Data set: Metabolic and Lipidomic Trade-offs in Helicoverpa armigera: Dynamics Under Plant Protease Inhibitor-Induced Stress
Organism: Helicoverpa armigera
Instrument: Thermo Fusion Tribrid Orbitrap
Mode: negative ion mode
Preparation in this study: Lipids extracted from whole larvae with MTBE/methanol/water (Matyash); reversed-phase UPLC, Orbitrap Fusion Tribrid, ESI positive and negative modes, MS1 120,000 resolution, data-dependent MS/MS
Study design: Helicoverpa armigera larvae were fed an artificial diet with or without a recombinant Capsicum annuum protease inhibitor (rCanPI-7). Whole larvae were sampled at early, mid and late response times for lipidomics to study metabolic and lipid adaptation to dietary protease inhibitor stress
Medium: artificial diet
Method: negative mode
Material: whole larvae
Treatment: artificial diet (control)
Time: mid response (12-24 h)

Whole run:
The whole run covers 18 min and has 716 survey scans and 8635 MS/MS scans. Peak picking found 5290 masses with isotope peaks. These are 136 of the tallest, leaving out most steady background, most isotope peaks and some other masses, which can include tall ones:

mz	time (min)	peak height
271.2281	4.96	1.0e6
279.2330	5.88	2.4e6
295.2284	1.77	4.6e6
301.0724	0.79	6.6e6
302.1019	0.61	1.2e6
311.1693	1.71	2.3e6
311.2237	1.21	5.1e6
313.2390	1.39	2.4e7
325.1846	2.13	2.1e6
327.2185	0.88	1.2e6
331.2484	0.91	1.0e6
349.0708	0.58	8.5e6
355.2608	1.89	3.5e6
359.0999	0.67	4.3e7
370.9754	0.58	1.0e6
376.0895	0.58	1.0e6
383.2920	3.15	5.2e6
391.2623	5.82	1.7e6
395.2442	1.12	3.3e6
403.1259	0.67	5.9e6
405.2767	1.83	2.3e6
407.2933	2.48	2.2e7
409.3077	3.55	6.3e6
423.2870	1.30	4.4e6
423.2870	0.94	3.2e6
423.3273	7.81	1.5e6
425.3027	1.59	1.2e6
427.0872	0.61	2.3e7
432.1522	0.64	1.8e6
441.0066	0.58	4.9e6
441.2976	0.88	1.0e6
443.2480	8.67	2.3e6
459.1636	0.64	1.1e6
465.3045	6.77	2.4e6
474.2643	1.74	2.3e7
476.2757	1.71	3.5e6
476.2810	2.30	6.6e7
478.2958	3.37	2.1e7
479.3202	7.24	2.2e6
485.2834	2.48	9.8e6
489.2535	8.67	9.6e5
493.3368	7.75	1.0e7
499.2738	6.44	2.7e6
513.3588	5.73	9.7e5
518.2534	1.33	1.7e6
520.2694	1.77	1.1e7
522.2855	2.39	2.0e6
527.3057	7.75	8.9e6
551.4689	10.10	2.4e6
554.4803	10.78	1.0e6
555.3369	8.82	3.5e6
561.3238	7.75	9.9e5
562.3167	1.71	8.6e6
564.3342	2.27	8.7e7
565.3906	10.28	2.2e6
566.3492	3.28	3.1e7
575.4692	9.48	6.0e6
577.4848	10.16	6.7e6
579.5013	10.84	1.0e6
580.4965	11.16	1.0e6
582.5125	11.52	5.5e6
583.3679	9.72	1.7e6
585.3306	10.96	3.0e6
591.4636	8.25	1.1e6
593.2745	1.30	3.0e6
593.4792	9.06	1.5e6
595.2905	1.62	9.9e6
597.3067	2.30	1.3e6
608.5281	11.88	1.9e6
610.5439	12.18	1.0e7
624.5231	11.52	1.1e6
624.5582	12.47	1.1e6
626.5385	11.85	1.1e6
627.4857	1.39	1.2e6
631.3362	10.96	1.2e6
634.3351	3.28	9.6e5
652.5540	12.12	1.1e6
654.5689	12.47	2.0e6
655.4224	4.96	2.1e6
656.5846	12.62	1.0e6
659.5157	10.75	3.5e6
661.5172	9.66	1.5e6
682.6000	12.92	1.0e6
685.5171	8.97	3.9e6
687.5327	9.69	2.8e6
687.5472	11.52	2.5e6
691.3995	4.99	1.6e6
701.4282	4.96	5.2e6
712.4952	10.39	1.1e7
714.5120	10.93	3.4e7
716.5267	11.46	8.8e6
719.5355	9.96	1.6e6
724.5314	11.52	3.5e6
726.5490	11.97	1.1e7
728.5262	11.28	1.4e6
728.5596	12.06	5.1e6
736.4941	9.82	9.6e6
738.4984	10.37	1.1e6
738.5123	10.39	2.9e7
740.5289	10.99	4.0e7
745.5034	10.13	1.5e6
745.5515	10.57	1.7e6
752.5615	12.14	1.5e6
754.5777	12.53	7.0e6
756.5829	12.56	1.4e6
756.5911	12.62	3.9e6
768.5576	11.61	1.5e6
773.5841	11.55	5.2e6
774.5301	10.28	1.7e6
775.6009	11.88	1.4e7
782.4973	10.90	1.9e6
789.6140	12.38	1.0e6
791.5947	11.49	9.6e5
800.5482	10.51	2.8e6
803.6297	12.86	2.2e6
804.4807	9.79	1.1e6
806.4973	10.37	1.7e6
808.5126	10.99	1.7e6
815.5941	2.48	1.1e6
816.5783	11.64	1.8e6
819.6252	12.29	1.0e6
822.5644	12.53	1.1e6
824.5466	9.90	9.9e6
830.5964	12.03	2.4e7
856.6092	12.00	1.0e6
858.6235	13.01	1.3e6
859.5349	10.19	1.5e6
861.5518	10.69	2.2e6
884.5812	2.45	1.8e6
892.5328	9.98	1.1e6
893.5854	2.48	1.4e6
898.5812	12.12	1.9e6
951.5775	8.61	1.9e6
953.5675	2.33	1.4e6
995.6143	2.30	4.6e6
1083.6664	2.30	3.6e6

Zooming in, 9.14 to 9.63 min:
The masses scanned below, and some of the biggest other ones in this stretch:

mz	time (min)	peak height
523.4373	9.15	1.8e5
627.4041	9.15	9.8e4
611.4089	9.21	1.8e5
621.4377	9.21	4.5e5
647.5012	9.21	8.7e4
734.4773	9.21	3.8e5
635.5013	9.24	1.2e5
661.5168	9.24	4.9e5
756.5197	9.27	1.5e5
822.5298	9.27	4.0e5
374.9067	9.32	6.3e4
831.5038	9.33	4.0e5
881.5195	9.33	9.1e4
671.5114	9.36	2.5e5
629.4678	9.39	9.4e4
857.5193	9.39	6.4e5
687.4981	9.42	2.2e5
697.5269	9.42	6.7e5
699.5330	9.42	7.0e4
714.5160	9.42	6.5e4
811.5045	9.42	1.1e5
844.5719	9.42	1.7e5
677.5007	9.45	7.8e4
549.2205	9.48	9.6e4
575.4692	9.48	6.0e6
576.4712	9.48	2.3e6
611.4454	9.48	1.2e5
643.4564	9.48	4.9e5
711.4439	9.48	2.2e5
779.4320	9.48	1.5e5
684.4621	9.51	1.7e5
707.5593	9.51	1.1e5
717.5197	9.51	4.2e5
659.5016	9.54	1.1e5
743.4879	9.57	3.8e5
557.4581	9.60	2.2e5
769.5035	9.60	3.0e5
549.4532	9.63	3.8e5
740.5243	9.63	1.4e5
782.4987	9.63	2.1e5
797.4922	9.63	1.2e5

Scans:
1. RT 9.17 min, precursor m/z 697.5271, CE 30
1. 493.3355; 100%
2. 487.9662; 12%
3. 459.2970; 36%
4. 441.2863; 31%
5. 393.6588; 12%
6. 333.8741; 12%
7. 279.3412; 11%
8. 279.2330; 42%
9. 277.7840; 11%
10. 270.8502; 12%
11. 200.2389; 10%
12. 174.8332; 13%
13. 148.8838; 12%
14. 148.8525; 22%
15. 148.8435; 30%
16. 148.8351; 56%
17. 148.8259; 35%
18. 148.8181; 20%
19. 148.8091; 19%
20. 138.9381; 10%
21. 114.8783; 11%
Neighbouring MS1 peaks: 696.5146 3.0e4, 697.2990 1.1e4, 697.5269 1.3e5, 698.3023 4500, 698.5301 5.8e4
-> Reads as inorganic or metal-containing ion. Estimated probability 0.65.

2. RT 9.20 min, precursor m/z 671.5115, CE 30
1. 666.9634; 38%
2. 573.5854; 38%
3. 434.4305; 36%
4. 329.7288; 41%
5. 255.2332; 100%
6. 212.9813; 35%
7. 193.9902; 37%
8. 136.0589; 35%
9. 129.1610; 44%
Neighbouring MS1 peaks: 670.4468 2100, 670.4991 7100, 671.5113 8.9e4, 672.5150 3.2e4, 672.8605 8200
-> Tentative composition C38H71O9-. A better scan would help confirm this. Some main peaks are unassigned, so the spectrum may be mixed.

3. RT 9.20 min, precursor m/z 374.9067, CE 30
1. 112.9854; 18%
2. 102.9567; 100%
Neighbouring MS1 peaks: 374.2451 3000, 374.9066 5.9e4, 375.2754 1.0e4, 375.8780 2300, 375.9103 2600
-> Reads as inorganic or metal-containing ion. Estimated probability 0.65.

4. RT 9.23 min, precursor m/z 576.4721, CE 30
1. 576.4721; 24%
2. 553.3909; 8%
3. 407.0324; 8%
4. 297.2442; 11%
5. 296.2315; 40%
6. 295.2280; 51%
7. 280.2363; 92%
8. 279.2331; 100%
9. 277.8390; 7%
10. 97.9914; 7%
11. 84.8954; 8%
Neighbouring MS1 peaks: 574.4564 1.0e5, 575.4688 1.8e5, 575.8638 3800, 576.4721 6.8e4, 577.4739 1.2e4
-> Composition C36H63O5-; not identified further. The selected precursor is its M+1 isotope peak. Estimated probability 0.98.

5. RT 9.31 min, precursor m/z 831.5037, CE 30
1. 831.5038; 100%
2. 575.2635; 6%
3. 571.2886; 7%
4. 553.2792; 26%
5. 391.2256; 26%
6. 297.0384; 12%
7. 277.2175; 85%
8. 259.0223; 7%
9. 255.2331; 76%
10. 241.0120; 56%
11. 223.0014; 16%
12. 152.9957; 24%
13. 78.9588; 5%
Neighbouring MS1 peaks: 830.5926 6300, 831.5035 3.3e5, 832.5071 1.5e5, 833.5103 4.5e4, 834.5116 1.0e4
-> phosphatidylinositol; PI 16:0_18:3; C43H77O13P; [M-H]-.
Annotated peaks: 78.9588 = O3P- | 152.9957 = C3H6O5P- | 223.0014 = C6H8O7P- | 241.0120 = C6H10O8P- | 255.2331 = C16H31O2- | 259.0223 = C6H12O9P- | 277.2175 = C18H29O2- | 297.0384 = C9H14O9P- | 391.2256 = C19H36O6P- | 553.2792 = C25H46O11P- | 571.2886 = C25H48O12P- | 575.2635 = C27H44O11P- | 831.5038 = C43H76O13P- precursor

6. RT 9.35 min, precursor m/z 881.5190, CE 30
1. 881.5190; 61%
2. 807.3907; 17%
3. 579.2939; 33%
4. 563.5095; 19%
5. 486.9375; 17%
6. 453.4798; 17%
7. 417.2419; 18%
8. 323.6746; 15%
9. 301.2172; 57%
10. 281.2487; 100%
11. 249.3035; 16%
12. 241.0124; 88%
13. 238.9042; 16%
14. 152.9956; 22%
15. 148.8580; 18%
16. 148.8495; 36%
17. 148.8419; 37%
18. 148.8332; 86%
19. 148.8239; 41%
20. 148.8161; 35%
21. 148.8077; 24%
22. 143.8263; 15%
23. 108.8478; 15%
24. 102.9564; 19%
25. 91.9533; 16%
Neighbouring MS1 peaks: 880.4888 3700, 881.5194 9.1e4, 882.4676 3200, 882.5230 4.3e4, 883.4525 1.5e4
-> phosphatidylinositol; PI 18:1_20:5; C47H79O13P; [M-H]-.
Annotated peaks: 152.9956 = C3H6O5P- | 241.0124 = C6H10O8P- | 281.2487 = C18H33O2- | 301.2172 = C20H29O2- | 579.2939 = C27H48O11P- | 881.5190 = C47H78O13P- precursor

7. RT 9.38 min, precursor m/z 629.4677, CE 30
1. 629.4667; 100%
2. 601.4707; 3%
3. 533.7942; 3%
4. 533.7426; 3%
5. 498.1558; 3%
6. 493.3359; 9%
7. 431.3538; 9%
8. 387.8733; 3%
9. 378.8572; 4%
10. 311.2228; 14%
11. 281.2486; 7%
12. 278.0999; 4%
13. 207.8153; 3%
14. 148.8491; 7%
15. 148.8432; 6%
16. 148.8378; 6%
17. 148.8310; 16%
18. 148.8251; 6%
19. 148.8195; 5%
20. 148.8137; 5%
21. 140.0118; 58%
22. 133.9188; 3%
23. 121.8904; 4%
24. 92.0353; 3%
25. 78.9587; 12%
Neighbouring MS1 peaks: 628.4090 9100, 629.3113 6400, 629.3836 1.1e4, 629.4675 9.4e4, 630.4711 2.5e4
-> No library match. Tentative formulas, best first: C34H66N2O6P- 0.08.

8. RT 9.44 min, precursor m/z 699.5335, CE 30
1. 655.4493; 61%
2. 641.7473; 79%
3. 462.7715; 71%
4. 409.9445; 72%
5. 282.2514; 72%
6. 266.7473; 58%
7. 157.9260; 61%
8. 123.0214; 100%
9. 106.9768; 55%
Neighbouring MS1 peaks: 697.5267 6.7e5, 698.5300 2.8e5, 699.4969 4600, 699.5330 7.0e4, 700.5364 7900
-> Reads as inorganic or metal-containing ion. Estimated probability 0.65.

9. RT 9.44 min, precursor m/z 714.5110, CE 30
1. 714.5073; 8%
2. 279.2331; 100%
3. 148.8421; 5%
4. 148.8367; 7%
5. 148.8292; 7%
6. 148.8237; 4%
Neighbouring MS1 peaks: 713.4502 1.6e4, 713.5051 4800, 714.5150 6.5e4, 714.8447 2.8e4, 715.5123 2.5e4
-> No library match. Tentative formulas, best first: C39H73NO8P- 0.28; C46H68NO5- 0.13.

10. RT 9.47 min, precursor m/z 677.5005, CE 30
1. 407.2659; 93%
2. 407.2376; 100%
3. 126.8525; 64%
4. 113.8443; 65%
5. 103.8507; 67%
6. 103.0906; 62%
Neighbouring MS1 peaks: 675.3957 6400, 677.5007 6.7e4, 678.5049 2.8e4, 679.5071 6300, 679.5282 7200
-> Tentative composition C40H69O8-. Some main peaks are unassigned, so the spectrum may be mixed.

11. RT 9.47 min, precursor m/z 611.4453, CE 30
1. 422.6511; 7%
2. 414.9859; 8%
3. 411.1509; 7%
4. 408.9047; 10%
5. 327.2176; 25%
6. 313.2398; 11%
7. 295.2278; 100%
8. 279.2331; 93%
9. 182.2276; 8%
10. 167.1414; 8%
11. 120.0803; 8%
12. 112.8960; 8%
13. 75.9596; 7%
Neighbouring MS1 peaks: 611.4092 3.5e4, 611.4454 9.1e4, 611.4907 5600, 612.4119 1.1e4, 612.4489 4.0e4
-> C36H64ClO5-; most likely C36H64O5 as [M+Cl]-. No structure assigned. This ion alone may not settle the call. Estimated probability 0.92.
Annotated peaks: 279.2331 = C18H31O2- | 295.2278 = C18H31O3- | 313.2398 = C18H33O4- | 327.2176 = C18H31O5-

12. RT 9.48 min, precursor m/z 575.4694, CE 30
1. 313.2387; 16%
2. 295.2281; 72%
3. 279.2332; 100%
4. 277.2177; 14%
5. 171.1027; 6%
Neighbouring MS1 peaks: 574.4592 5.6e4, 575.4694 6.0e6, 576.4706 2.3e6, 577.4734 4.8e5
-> Elutes with scan 11, and the two masses fit one molecule, C36H64O5, as [M+Cl]- there and [M-H]- here. The ion is then C36H63O5-.
Annotated peaks: 171.1027 = C9H15O3- | 277.2177 = C18H29O2- | 279.2332 = C18H31O2- | 295.2281 = C18H31O3- | 313.2387 = C18H33O4-

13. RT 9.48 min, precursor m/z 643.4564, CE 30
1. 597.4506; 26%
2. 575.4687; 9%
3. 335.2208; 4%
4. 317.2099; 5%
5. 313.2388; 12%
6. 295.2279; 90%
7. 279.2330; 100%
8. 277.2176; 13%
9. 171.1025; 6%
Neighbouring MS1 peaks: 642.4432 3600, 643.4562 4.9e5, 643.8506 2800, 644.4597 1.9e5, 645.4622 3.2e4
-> Comes out with scan 11, and together they fit one molecule, C36H64O5, as [M+Cl]- there and [M-H+HCOONa]- here. That would make the ion C37H64NaO7-.
Annotated peaks: 171.1025 = C9H15O3- | 277.2176 = C18H29O2- | 279.2330 = C18H31O2- | 295.2279 = C18H31O3- | 313.2388 = C18H33O4- | 317.2099 = C18H30NaO3- | 335.2208 = C18H32NaO4- | 597.4506 = C36H62NaO5-

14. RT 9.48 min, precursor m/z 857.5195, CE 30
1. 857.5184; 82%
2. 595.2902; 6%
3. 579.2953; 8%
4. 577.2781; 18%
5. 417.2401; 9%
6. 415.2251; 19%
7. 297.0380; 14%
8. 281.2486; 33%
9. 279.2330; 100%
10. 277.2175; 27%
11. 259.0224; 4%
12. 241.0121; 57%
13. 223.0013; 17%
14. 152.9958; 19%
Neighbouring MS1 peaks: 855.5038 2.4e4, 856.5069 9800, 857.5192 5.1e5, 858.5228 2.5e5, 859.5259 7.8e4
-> phosphatidylinositol; PI 18:2_18:2; C45H79O13P; [M-H]-.
Annotated peaks: 152.9958 = C3H6O5P- | 223.0013 = C6H8O7P- | 241.0121 = C6H10O8P- | 259.0224 = C6H12O9P- | 277.2175 = C18H29O2- | 279.2330 = C18H31O2- | 281.2486 = C18H33O2- | 297.0380 = C9H14O9P- | 415.2251 = C21H36O6P- | 417.2401 = C21H38O6P- | 577.2781 = C27H46O11P- | 579.2953 = C27H48O11P- | 595.2902 = C27H48O12P- | 857.5184 = C45H78O13P- precursor

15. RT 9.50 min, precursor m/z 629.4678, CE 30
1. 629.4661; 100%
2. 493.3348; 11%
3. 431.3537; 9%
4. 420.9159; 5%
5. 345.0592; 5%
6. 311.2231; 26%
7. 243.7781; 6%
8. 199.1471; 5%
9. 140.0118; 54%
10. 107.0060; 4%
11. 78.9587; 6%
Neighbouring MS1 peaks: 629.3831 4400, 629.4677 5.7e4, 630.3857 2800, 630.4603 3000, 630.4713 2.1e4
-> C34H66N2O6P-; most likely C34H67N2O6P as [M-H]-. No structure assigned. Estimated probability 0.92. Class: Organic phosphoric acids and derivatives.
Annotated peaks: 78.9587 = O3P- | 140.0118 = C2H7NO4P- | 431.3537 = C28H47O3- | 629.4661 = C34H66N2O6P- precursor

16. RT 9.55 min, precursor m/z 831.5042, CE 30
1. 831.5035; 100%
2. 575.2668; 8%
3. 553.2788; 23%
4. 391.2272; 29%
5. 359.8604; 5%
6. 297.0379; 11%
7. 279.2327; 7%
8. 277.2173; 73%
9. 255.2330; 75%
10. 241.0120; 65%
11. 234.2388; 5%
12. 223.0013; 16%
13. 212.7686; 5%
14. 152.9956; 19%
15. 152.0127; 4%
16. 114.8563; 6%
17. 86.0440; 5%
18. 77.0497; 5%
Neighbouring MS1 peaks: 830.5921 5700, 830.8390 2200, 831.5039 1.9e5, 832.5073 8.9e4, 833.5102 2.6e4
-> PI 16:0_18:3, C43H77O13P, [M-H]-; phosphatidylinositol by its class-specific fragments.
Annotated peaks: 152.9956 = C3H6O5P- | 223.0013 = C6H8O7P- | 241.0120 = C6H10O8P- | 255.2330 = C16H31O2- | 277.2173 = C18H29O2- | 279.2327 = C18H31O2- | 297.0379 = C9H14O9P- | 553.2788 = C25H46O11P- | 831.5035 = C43H76O13P- precursor

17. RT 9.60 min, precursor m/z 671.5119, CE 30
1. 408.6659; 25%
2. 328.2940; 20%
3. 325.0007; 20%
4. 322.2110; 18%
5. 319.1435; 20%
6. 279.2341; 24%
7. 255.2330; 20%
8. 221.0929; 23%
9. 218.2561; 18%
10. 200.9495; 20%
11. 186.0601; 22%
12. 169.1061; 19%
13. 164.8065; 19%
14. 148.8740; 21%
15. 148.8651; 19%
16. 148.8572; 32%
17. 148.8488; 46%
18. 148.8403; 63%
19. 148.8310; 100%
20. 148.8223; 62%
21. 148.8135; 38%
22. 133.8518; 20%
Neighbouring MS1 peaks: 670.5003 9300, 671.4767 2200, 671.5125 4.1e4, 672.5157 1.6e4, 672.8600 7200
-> Reads as inorganic or metal-containing ion. Estimated probability 0.65.

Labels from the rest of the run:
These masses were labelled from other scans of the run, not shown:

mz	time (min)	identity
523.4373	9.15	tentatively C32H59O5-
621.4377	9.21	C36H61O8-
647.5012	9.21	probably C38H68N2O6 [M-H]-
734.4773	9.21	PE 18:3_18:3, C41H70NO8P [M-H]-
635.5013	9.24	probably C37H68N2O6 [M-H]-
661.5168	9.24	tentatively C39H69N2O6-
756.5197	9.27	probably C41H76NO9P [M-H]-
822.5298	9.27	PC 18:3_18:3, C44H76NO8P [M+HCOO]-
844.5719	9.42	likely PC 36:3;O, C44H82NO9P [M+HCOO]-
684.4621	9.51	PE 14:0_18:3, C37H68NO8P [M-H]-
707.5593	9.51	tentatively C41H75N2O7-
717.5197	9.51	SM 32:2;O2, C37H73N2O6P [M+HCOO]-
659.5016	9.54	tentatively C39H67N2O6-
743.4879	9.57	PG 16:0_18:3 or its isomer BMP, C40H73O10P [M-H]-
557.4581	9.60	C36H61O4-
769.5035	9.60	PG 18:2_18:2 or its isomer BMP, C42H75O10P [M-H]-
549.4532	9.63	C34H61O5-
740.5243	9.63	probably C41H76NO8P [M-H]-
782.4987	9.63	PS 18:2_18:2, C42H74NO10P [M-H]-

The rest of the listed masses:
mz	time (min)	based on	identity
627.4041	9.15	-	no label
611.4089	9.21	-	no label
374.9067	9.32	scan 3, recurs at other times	probably an inorganic or metal-containing ion (perhaps background, or a peak's tail)
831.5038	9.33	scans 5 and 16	PI 16:0_18:3, C43H77O13P [M-H]-
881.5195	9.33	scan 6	PI 18:1_20:5, C47H79O13P [M-H]-
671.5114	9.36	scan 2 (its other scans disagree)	tentatively C38H71O9- (the spectrum may be mixed)
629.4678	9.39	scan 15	probably C34H67N2O6P [M-H]-
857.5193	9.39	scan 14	PI 18:2_18:2, C45H79O13P [M-H]-
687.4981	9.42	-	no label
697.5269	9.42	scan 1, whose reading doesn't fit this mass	no label
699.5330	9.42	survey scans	probably an isotope peak of 697.5269
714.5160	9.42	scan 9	no label
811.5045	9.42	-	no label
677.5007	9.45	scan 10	tentatively C40H69O8- (the spectrum may be mixed)
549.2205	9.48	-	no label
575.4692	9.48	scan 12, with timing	probably [M-H]- of the molecule that gives 611.4454 (C36H64O5)
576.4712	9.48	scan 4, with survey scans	probably an isotope peak of 575.4692
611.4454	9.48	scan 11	probably C36H64O5 [M+Cl]-
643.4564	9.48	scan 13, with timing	probably [M-H+HCOONa]- of the molecule that gives 611.4454 (C36H64O5)
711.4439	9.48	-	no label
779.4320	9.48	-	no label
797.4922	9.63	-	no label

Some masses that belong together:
- At 9.48 min, 3 masses probably come from one molecule, C36H64O5: 611.4454 [M+Cl]-, 575.4692 [M-H]- and 643.4564 [M-H+HCOONa]-.